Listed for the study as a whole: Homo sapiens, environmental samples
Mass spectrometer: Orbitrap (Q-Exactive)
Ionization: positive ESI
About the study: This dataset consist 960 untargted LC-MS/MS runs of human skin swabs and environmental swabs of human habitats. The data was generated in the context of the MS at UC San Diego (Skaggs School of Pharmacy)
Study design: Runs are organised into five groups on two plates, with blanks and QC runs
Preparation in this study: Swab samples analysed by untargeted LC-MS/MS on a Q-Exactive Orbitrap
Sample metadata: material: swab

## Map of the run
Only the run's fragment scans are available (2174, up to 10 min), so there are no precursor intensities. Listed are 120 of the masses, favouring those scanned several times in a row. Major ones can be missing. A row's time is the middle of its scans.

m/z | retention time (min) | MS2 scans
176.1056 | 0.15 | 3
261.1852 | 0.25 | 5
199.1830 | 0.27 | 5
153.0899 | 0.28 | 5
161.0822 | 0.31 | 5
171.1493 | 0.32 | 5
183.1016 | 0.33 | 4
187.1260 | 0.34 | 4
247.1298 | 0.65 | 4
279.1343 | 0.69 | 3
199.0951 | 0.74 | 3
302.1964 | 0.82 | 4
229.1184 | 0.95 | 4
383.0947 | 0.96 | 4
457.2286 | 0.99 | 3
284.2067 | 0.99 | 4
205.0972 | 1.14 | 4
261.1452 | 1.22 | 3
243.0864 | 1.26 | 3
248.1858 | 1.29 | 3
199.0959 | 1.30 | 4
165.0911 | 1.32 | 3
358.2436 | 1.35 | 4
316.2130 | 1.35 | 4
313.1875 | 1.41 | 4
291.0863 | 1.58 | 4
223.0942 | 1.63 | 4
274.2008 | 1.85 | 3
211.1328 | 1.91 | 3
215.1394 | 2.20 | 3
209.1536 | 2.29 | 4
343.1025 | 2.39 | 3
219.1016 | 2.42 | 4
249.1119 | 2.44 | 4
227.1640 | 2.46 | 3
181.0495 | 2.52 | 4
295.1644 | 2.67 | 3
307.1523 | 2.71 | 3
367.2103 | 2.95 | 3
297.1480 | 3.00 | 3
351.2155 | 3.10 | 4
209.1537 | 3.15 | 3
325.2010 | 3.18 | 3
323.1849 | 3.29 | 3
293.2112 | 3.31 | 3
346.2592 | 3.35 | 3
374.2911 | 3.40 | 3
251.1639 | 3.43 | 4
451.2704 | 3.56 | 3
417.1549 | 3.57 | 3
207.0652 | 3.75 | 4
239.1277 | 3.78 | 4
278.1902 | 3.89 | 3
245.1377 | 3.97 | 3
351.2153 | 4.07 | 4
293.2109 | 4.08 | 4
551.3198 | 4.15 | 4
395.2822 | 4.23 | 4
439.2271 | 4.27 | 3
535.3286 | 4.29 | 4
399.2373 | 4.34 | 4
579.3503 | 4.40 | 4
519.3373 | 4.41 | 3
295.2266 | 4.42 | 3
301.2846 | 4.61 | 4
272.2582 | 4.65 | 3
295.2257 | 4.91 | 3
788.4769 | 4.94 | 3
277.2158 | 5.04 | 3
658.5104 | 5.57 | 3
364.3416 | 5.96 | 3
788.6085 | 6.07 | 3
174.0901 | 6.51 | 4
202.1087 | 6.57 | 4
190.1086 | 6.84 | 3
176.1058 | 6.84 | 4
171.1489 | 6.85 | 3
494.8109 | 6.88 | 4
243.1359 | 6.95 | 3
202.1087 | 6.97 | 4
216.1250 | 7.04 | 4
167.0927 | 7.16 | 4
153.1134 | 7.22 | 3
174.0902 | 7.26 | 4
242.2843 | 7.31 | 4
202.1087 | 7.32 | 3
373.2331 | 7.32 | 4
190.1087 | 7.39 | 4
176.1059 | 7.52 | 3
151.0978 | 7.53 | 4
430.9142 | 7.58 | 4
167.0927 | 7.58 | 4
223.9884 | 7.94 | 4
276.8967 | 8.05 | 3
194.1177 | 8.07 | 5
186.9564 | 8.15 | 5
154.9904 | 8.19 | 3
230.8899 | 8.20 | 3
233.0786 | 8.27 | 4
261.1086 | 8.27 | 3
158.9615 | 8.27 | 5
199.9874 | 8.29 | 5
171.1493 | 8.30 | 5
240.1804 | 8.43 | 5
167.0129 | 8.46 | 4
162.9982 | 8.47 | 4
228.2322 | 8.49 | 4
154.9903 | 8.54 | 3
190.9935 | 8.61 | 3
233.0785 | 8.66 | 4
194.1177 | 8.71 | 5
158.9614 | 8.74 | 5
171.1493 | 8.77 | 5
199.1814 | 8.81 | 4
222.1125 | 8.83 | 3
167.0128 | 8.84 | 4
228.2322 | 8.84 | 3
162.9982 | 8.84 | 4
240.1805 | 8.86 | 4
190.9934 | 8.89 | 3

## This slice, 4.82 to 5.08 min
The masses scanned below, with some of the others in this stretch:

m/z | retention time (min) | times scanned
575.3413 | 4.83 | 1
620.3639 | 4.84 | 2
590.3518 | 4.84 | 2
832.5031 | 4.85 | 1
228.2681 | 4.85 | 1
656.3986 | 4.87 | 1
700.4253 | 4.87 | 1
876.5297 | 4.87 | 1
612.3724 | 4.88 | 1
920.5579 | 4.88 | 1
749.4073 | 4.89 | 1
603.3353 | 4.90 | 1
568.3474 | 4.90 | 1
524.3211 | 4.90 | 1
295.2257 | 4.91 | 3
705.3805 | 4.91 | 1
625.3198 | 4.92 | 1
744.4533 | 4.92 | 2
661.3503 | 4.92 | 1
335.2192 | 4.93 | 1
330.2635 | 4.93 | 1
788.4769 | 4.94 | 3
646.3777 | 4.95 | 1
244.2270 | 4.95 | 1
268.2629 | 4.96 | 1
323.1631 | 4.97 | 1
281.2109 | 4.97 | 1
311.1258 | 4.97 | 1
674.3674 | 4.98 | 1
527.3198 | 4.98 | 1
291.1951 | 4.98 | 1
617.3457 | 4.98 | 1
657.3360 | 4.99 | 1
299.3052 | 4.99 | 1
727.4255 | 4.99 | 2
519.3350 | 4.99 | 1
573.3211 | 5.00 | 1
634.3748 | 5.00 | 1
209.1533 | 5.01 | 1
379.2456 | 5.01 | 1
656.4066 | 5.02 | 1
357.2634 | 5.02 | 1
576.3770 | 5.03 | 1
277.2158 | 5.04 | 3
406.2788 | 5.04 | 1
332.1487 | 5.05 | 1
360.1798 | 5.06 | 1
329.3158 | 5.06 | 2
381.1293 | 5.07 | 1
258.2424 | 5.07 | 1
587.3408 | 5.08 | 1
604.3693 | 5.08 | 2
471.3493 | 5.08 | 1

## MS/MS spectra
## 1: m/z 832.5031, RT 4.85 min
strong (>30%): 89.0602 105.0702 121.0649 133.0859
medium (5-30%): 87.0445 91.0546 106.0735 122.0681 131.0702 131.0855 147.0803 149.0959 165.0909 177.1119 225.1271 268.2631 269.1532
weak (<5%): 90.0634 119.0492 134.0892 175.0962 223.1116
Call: C42H74NO15+; most likely C42H70O15 as [M+NH4]+. No structure assigned. (p = 0.82).
Peak assignments:
  269.1532 = C18H21O2+
  268.2631 = C17H34NO+
  225.1271 = C16H17O+
  177.1119 = C8H17O4+
  175.0962 = C8H15O4+
  165.0909 = C10H13O2+
  149.0959 = C10H13O+
  147.0803 = C10H11O+
  133.0859 = C6H13O3+
  131.0855 = C10H11+
  131.0702 = C6H11O3+
  121.0649 = C8H9O+
  119.0492 = C8H7O+
  105.0702 = C8H9+
  91.0546 = C7H7+
  89.0602 = C4H9O2+
  87.0445 = C4H7O2+

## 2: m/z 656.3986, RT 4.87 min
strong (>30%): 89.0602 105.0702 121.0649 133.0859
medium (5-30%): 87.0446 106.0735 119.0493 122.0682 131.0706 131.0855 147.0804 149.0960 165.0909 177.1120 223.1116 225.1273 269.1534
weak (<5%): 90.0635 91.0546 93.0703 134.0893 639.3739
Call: C34H58NO11+; most likely C34H54O11 as [M+NH4]+. No structure assigned. (p = 0.97).
Possible structures for C34H54O11 [M+NH4]+ (probability):
  CC(c1ccccc1)c1ccc(OCCOCCOCCOCCOCCOCCOCCOCCOCCOCCO)cc1 (in silico) (0.08)
  CC(c1ccccc1)c1ccccc1OCCOCCOCCOCCOCCOCCOCCOCCOCCOCCO (in silico) (0.03)
  none of these (0.89)
Peak assignments:
  639.3739 = C34H55O11+ (loss of NH3)
  269.1534 = C18H21O2+
  225.1273 = C16H17O+
  223.1116 = C16H15O+
  177.1120 = C8H17O4+
  165.0909 = C10H13O2+
  149.0960 = C10H13O+
  147.0804 = C10H11O+
  133.0859 = C6H13O3+
  131.0855 = C10H11+
  131.0706 = C6H11O3+
  121.0649 = C8H9O+
  119.0493 = C8H7O+
  105.0702 = C8H9+
  93.0703 = C7H9+
  91.0546 = C7H7+
  89.0602 = C4H9O2+
  87.0446 = C4H7O2+

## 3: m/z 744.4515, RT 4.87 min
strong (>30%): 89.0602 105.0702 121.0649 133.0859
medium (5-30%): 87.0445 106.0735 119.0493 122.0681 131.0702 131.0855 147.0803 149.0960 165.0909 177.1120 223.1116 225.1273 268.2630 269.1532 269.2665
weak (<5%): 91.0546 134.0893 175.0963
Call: C38H66NO13+; most likely C38H62O13 as [M+NH4]+. No structure assigned. (p = 0.89).
Peak assignments:
  269.1532 = C18H21O2+
  268.2630 = C17H34NO+
  225.1273 = C16H17O+
  223.1116 = C16H15O+
  177.1120 = C8H17O4+
  175.0963 = C8H15O4+
  165.0909 = C10H13O2+
  149.0960 = C10H13O+
  147.0803 = C10H11O+
  133.0859 = C6H13O3+
  131.0855 = C10H11+
  131.0702 = C6H11O3+
  121.0649 = C8H9O+
  119.0493 = C8H7O+
  105.0702 = C8H9+
  91.0546 = C7H7+
  89.0602 = C4H9O2+
  87.0445 = C4H7O2+

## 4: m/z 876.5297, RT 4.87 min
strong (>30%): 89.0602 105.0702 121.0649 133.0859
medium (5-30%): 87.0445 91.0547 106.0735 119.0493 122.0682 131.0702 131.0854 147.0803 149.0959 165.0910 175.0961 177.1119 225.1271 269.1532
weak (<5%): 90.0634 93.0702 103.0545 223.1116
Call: C44H78NO16+; most likely C44H74O16 as [M+NH4]+. No structure assigned. (p = 0.75).
Peak assignments:
  269.1532 = C18H21O2+
  225.1271 = C16H17O+
  223.1116 = C16H15O+
  177.1119 = C8H17O4+
  175.0961 = C8H15O4+
  165.0910 = C10H13O2+
  149.0959 = C10H13O+
  147.0803 = C10H11O+
  133.0859 = C6H13O3+
  131.0854 = C10H11+
  131.0702 = C6H11O3+
  121.0649 = C8H9O+
  119.0493 = C8H7O+
  105.0702 = C8H9+
  103.0545 = C8H7+
  91.0547 = C7H7+
  89.0602 = C4H9O2+
  87.0445 = C4H7O2+

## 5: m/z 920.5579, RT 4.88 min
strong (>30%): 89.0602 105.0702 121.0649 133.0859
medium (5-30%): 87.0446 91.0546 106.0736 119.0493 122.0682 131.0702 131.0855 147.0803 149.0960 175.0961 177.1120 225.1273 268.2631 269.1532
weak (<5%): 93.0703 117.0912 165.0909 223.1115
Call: C46H82NO17+; most likely C46H78O17 as [M+NH4]+. No structure assigned. (p = 0.78).
Peak assignments:
  269.1532 = C18H21O2+
  268.2631 = C17H34NO+
  225.1273 = C16H17O+
  223.1115 = C16H15O+
  177.1120 = C8H17O4+
  175.0961 = C8H15O4+
  165.0909 = C10H13O2+
  149.0960 = C10H13O+
  147.0803 = C10H11O+
  133.0859 = C6H13O3+
  131.0855 = C10H11+
  131.0702 = C6H11O3+
  121.0649 = C8H9O+
  119.0493 = C8H7O+
  117.0912 = C6H13O2+
  105.0702 = C8H9+
  93.0703 = C7H9+
  91.0546 = C7H7+
  89.0602 = C4H9O2+
  87.0446 = C4H7O2+

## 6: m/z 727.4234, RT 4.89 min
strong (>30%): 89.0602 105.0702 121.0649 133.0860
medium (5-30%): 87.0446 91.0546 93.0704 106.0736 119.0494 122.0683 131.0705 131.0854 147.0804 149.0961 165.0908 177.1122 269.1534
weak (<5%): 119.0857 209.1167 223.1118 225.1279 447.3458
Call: Elutes with scan 3, and the two masses fit one molecule, C38H62O13, as [M+NH4]+ there and [M+H]+ here. The ion is then C38H63O13+.
Peak assignments:
  447.3458 = C28H47O4+
  269.1534 = C18H21O2+
  225.1279 = C16H17O+
  223.1118 = C16H15O+
  209.1167 = C12H17O3+
  177.1122 = C8H17O4+
  165.0908 = C10H13O2+
  149.0961 = C10H13O+
  147.0804 = C10H11O+
  133.0860 = C6H13O3+
  131.0854 = C10H11+
  131.0705 = C6H11O3+
  121.0649 = C8H9O+
  119.0857 = C9H11+
  119.0494 = C8H7O+
  105.0702 = C8H9+
  93.0704 = C7H9+
  91.0546 = C7H7+
  89.0602 = C4H9O2+
  87.0446 = C4H7O2+

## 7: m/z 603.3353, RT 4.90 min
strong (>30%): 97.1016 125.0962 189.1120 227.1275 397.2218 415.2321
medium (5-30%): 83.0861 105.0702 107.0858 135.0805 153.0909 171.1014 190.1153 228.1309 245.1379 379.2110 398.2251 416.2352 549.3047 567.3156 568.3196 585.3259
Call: Tentative composition C30H51O12+.
Peak assignments:
  585.3259 = C30H49O11+ (loss of H2O)
  567.3156 = C30H47O10+ (loss of 2 H2O)
  549.3047 = C30H45O9+ (loss of 3 H2O)
  415.2321 = C21H35O8+
  397.2218 = C21H33O7+
  379.2110 = C21H31O6+
  245.1379 = C12H21O5+
  227.1275 = C12H19O4+
  189.1120 = C9H17O4+
  171.1014 = C9H15O3+
  153.0909 = C9H13O2+
  135.0805 = C9H11O+
  125.0962 = C8H13O+
  107.0858 = C8H11+
  105.0702 = C8H9+
  97.1016 = C7H13+
  83.0861 = C6H11+

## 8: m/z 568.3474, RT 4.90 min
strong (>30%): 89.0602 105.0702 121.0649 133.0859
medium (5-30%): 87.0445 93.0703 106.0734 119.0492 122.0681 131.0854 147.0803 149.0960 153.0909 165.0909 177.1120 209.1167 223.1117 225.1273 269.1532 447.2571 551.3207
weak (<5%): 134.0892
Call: C30H50NO9+; most likely C30H46O9 as [M+NH4]+. No structure assigned. (p = 0.88).
Possible structures for C30H46O9 [M+NH4]+ (probability):
  CC(c1ccccc1)c1ccc(OCCOCCOCCOCCOCCOCCOCCOCCO)cc1 (in silico) (0.10)
  none of these (0.90)
Peak assignments:
  551.3207 = C30H47O9+ (loss of NH3)
  447.2571 = C22H39O9+
  269.1532 = C18H21O2+
  225.1273 = C16H17O+
  223.1117 = C16H15O+
  209.1167 = C12H17O3+
  177.1120 = C8H17O4+
  165.0909 = C10H13O2+
  153.0909 = C9H13O2+
  149.0960 = C10H13O+
  147.0803 = C10H11O+
  133.0859 = C6H13O3+
  131.0854 = C10H11+
  121.0649 = C8H9O+
  119.0492 = C8H7O+
  105.0702 = C8H9+
  93.0703 = C7H9+
  89.0602 = C4H9O2+
  87.0445 = C4H7O2+

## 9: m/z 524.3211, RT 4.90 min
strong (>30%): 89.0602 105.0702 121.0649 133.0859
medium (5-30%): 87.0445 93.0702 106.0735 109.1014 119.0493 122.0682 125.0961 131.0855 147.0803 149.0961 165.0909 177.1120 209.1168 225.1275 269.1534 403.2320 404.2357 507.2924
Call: Tentative composition C28H46NO8+. (p = 0.57).
Peak assignments:
  403.2320 = C20H35O8+
  269.1534 = C18H21O2+
  225.1275 = C16H17O+
  209.1168 = C12H17O3+
  165.0909 = C10H13O2+
  149.0961 = C10H13O+
  147.0803 = C10H11O+
  131.0855 = C10H11+
  125.0961 = C8H13O+
  121.0649 = C8H9O+
  119.0493 = C8H7O+
  109.1014 = C8H13+
  105.0702 = C8H9+
  93.0702 = C7H9+
  87.0445 = C4H7O2+

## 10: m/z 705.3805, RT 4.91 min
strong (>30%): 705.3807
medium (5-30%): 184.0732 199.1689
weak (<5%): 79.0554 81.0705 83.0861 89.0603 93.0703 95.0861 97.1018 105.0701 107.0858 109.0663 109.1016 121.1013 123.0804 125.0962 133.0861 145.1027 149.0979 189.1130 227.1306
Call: Small ions: 133.0861 C6H13O3+, 125.0962 C8H13O+, 121.1013 C9H13+, 109.1016 C8H13+, 107.0858 C8H11+, 105.0701 C8H9+, 97.1018 C7H13+, 95.0861 C7H11+, 93.0703 C7H9+, 89.0603 C4H9O2+, 83.0861 C6H11+, 81.0705 C6H9+. Often a marker: 133.0861 (polyethylene glycol unit), 89.0603 (polyethylene glycol unit); isomers are possible.

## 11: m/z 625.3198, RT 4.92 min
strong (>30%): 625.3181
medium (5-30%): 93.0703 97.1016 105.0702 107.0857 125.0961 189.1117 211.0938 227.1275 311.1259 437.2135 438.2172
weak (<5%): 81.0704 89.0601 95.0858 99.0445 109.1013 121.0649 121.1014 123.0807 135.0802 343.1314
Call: Tentative composition C30H50NaO12+.
Peak assignments:
  625.3181 = precursor
  437.2135 = C21H34NaO8+
  227.1275 = C12H19O4+
  211.0938 = C9H16NaO4+
  189.1117 = C9H17O4+
  135.0802 = C9H11O+
  125.0961 = C8H13O+
  121.1014 = C9H13+
  121.0649 = C8H9O+
  109.1013 = C8H13+
  107.0857 = C8H11+
  105.0702 = C8H9+
  99.0445 = C5H7O2+
  97.1016 = C7H13+
  95.0858 = C7H11+
  93.0703 = C7H9+
  89.0601 = C4H9O2+
  81.0704 = C6H9+

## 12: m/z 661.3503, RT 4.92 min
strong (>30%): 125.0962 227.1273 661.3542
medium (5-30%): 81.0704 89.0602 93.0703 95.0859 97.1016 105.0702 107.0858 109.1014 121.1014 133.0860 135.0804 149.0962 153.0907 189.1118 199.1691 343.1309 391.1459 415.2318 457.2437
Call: Small ions: 149.0962 C10H13O+, 135.0804 C9H11O+, 133.0860 C6H13O3+, 125.0962 C8H13O+, 121.1014 C9H13+, 109.1014 C8H13+, 107.0858 C8H11+, 105.0702 C8H9+, 97.1016 C7H13+, 95.0859 C7H11+, 93.0703 C7H9+, 89.0602 C4H9O2+, 81.0704 C6H9+. Often a marker: 133.0860 (polyethylene glycol unit), 89.0602 (polyethylene glycol unit); isomers are possible.

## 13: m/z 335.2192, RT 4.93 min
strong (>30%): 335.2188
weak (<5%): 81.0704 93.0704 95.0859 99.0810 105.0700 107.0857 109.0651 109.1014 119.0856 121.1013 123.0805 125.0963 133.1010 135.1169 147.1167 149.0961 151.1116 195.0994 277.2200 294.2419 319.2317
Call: A weak lead: FA 18:2;O2, C18H32O4, [M+Na]+. (p = 0.53).
Peak assignments:
  335.2188 = precursor
  195.0994 = C9H16NaO3+
  151.1116 = C10H15O+
  149.0961 = C10H13O+
  147.1167 = C11H15+
  135.1169 = C10H15+
  133.1010 = C10H13+
  125.0963 = C8H13O+
  121.1013 = C9H13+
  119.0856 = C9H11+
  109.1014 = C8H13+
  109.0651 = C7H9O+
  107.0857 = C8H11+
  105.0700 = C8H9+
  99.0810 = C6H11O+
  95.0859 = C7H11+
  93.0704 = C7H9+
  81.0704 = C6H9+

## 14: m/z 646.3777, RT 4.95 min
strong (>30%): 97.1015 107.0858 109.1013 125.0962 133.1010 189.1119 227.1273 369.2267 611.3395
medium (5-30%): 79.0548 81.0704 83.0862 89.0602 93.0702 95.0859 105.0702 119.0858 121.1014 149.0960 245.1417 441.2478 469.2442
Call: Tentative composition C32H56NO12+. Another ion of the same compound would help confirm this. (p = 0.69).
Peak assignments:
  469.2442 = C24H37O9+
  441.2478 = C23H37O8+
  369.2267 = C20H33O6+
  245.1417 = C15H19NO2+•
  227.1273 = C12H19O4+
  189.1119 = C9H17O4+
  149.0960 = C10H13O+
  133.1010 = C10H13+
  125.0962 = C8H13O+
  121.1014 = C9H13+
  119.0858 = C9H11+
  109.1013 = C8H13+
  107.0858 = C8H11+
  105.0702 = C8H9+
  97.1015 = C7H13+
  95.0859 = C7H11+
  93.0702 = C7H9+
  89.0602 = C4H9O2+
  83.0862 = C6H11+
  81.0704 = C6H9+
  79.0548 = C6H7+

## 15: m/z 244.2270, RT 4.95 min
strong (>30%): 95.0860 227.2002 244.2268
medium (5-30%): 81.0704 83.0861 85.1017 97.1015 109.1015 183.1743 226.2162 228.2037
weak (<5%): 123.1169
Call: [M+H]+ of C14H29NO2; a weak lead is N-lauroylethanolamine, CCCCCCCCCCCC(=O)NCCO or something close to it. (p = 0.52).
Peak assignments:
  244.2268 = precursor
  227.2002 = C14H27O2+ (loss of NH3)
  226.2162 = C14H28NO+ (loss of H2O)
  183.1743 = C12H23O+ (loss of C2H7NO)
  123.1169 = C9H15+
  109.1015 = C8H13+
  97.1015 = C7H13+
  95.0860 = C7H11+
  85.1017 = C6H13+
  83.0861 = C6H11+
  81.0704 = C6H9+

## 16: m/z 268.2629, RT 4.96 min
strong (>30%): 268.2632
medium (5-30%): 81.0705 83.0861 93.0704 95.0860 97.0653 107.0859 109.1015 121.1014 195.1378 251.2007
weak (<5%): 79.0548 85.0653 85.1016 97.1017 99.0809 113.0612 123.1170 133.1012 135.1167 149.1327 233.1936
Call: Small ions: 123.1170 C9H15+, 109.1015 C8H13+, 99.0809 C6H11O+, 97.1017 C7H13+, 97.0653 C6H9O+, 95.0860 C7H11+, 85.1016 C6H13+, 85.0653 C5H9O+, 83.0861 C6H11+, 81.0705 C6H9+.

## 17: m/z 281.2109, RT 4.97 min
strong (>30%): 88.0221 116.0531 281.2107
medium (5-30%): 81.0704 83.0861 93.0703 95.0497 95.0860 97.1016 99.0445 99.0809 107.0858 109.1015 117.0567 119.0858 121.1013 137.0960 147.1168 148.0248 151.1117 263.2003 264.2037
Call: C17H29O3+; most likely C17H28O3 as [M+H]+. No structure assigned. Much of the strong signal is not assigned to this ion.

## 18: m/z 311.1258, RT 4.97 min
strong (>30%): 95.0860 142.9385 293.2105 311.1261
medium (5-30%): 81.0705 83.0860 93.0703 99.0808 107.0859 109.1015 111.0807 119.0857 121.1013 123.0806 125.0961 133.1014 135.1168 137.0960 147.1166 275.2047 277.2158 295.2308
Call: Small ions: 147.1166 C11H15+, 137.0960 C9H13O+, 135.1168 C10H15+, 133.1014 C10H13+, 125.0961 C8H13O+, 121.1013 C9H13+, 119.0857 C9H11+, 111.0807 C7H11O+, 109.1015 C8H13+, 107.0859 C8H11+, 99.0808 C6H11O+, 95.0860 C7H11+, 93.0703 C7H9+, 83.0860 C6H11+, 81.0705 C6H9+.

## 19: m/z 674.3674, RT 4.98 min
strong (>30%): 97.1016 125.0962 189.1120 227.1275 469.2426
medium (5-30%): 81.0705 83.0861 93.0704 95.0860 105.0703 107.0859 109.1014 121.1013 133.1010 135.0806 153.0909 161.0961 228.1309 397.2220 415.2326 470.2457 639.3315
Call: Neutral losses: H2O + NH3 to 639.3315. Small ions: 135.0806 C9H11O+, 133.1010 C10H13+, 125.0962 C8H13O+, 121.1013 C9H13+, 109.1014 C8H13+, 107.0859 C8H11+, 105.0703 C8H9+, 97.1016 C7H13+, 95.0860 C7H11+, 93.0704 C7H9+, 83.0861 C6H11+, 81.0705 C6H9+.

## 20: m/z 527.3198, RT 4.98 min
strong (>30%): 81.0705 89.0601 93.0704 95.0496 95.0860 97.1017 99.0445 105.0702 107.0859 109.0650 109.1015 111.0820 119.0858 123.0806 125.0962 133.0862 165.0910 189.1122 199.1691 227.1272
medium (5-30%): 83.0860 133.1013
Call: Tentative composition C28H47O9+. Another ion of the same compound would help confirm this. (p = 0.62).
Peak assignments:
  227.1272 = C12H19O4+
  199.1691 = C12H23O2+
  189.1122 = C9H17O4+
  165.0910 = C10H13O2+
  133.1013 = C10H13+
  133.0862 = C6H13O3+
  125.0962 = C8H13O+
  119.0858 = C9H11+
  109.1015 = C8H13+
  109.0650 = C7H9O+
  107.0859 = C8H11+
  105.0702 = C8H9+
  99.0445 = C5H7O2+
  97.1017 = C7H13+
  95.0860 = C7H11+
  95.0496 = C6H7O+
  93.0704 = C7H9+
  89.0601 = C4H9O2+
  83.0860 = C6H11+
  81.0705 = C6H9+

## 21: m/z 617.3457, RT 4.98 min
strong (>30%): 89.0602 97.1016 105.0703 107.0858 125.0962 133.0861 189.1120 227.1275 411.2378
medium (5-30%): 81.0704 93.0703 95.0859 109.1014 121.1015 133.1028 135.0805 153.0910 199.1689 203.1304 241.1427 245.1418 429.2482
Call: Small ions: 135.0805 C9H11O+, 133.0861 C6H13O3+, 125.0962 C8H13O+, 121.1015 C9H13+, 109.1014 C8H13+, 107.0858 C8H11+, 105.0703 C8H9+, 97.1016 C7H13+, 95.0859 C7H11+, 93.0703 C7H9+, 89.0602 C4H9O2+, 81.0704 C6H9+. Often a marker: 133.0861 (polyethylene glycol unit), 89.0602 (polyethylene glycol unit); isomers are possible.

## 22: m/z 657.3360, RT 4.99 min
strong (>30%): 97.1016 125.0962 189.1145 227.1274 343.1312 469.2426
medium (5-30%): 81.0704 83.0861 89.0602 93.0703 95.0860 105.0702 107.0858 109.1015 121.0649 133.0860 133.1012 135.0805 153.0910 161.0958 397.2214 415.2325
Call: Small ions: 135.0805 C9H11O+, 133.1012 C10H13+, 133.0860 C6H13O3+, 125.0962 C8H13O+, 121.0649 C8H9O+, 109.1015 C8H13+, 107.0858 C8H11+, 105.0702 C8H9+, 97.1016 C7H13+, 95.0860 C7H11+, 93.0703 C7H9+, 89.0602 C4H9O2+, 83.0861 C6H11+, 81.0704 C6H9+. Often a marker: 133.0860 (polyethylene glycol unit), 89.0602 (polyethylene glycol unit); isomers are possible.

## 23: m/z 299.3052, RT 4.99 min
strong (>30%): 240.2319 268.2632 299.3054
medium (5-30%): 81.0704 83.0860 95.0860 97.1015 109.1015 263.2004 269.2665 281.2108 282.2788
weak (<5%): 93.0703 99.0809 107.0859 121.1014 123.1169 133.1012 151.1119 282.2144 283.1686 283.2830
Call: C18H39N2O+; most likely C18H38N2O as [M+H]+. No structure assigned. (p = 0.97).
Peak assignments:
  299.3054 = precursor
  282.2788 = C18H36NO+ (loss of NH3)
  268.2632 = C17H34NO+ (loss of CH5N)
  240.2319 = C15H30NO+ (loss of C3H9N)
  151.1119 = C10H15O+
  109.1015 = C8H13+
  107.0859 = C8H11+
  97.1015 = C7H13+
  95.0860 = C7H11+
  83.0860 = C6H11+
  81.0704 = C6H9+

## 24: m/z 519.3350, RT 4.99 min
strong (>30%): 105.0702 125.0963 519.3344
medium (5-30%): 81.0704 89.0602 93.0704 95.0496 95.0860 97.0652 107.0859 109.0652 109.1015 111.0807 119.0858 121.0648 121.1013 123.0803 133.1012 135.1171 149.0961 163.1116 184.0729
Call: Tentative formulas, best first: C27H51O7S+, score 0.28. Small ions: 149.0961 C10H13O+, 135.1171 C10H15+, 133.1012 C10H13+, 125.0963 C8H13O+, 121.1013 C9H13+, 121.0648 C8H9O+, 119.0858 C9H11+, 111.0807 C7H11O+, 109.1015 C8H13+, 109.0652 C7H9O+, 107.0859 C8H11+, 105.0702 C8H9+, 97.0652 C6H9O+, 95.0860 C7H11+, 95.0496 C6H7O+, 93.0704 C7H9+, 89.0602 C4H9O2+, 81.0704 C6H9+. Often a marker: 89.0602 (polyethylene glycol unit); isomers are possible.

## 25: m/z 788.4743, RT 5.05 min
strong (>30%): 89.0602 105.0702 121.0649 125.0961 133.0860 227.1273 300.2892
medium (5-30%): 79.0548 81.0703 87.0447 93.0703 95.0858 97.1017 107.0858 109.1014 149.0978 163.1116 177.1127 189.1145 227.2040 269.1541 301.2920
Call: Small ions: 133.0860 C6H13O3+, 125.0961 C8H13O+, 121.0649 C8H9O+, 109.1014 C8H13+, 107.0858 C8H11+, 105.0702 C8H9+, 97.1017 C7H13+, 95.0858 C7H11+, 93.0703 C7H9+, 89.0602 C4H9O2+, 87.0447 C4H7O2+, 81.0703 C6H9+, 79.0548 C6H7+. Often a marker: 133.0860 (polyethylene glycol unit), 89.0602 (polyethylene glycol unit); isomers are possible.

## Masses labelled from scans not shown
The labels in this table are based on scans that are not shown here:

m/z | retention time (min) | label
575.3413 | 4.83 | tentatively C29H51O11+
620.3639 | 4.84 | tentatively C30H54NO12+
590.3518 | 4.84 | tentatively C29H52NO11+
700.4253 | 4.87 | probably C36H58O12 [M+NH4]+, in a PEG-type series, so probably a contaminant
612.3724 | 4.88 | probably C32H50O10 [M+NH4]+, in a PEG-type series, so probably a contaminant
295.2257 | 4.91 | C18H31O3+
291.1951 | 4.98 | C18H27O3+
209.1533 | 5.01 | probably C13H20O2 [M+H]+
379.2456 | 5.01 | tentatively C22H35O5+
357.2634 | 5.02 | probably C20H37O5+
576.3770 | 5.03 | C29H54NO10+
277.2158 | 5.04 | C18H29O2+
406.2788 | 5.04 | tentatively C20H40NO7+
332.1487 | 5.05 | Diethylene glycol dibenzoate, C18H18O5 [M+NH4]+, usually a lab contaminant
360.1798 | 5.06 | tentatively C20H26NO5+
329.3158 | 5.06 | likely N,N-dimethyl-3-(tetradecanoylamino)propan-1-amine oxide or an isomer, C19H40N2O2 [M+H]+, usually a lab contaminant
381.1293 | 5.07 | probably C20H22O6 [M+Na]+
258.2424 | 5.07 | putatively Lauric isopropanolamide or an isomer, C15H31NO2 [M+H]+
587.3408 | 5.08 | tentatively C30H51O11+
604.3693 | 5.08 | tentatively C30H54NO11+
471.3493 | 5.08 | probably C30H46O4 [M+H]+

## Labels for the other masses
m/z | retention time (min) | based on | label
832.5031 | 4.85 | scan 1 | probably C42H70O15 [M+NH4]+, in a PEG-type series, so probably a contaminant
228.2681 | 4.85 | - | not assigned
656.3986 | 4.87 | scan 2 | probably C34H54O11 [M+NH4]+, in a PEG-type series, so probably a contaminant
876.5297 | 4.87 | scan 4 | probably C44H74O16 [M+NH4]+, in a PEG-type series, so probably a contaminant
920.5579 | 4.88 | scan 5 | probably C46H78O17 [M+NH4]+, in a PEG-type series, so probably a contaminant
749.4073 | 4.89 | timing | probably [M+Na]+ of the molecule that gives 744.4533 (C38H62O13), in a PEG-type series, so probably a contaminant
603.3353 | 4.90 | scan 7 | tentatively C30H51O12+
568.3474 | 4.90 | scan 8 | probably C30H46O9 [M+NH4]+, in a PEG-type series, so probably a contaminant
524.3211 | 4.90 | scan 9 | tentatively C28H46NO8+, in a PEG-type series, so probably a contaminant
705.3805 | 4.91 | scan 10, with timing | probably [M+Na]+ of the molecule that gives 700.4253 (C36H58O12), in a PEG-type series, so probably a contaminant
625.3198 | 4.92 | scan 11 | tentatively C30H50NaO12+
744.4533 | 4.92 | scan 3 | probably C38H62O13 [M+NH4]+, in a PEG-type series, so probably a contaminant
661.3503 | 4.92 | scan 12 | not assigned
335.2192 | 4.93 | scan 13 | tentatively FA 18:2;O2, C18H32O4 [M+Na]+
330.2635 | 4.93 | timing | probably [M+NH4]+ of the molecule that gives 335.2192 (tentatively FA 18:2;O2)
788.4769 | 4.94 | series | probably a PEG-type polymer or detergent, one of a series 44.026 Da apart in neutral mass
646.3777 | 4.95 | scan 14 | tentatively C32H56NO12+
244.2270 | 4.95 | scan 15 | tentatively N-lauroylethanolamine or an isomer, C14H29NO2 [M+H]+
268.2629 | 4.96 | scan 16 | not assigned
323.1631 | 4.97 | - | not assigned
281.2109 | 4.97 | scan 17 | probably C17H28O3 [M+H]+ (the spectrum may be mixed)
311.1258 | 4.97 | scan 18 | not assigned
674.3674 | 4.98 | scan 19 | not assigned
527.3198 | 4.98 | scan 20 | tentatively C28H47O9+
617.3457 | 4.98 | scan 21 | not assigned
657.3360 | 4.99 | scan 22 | not assigned
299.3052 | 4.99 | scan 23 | probably C18H38N2O [M+H]+
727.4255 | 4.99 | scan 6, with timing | probably [M+H]+ of the molecule that gives 744.4533 (C38H62O13), in a PEG-type series, so probably a contaminant
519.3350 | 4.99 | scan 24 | not assigned
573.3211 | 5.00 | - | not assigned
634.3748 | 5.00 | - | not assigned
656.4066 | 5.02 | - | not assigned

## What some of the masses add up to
- At 4.87 min, 2 masses probably come from one molecule, C36H58O12, in a PEG-type series, so probably a contaminant: 700.4253 [M+NH4]+ and 705.3805 [M+Na]+.
- At 4.92 min, 3 masses probably come from one molecule, C38H62O13, in a PEG-type series, so probably a contaminant: 744.4533 [M+NH4]+, 727.4255 [M+H]+ and 749.4073 [M+Na]+.
- At 4.93 min, 2 masses probably come from one molecule, tentatively FA 18:2;O2 (C18H32O4): 335.2192 [M+Na]+ and 330.2635 [M+NH4]+.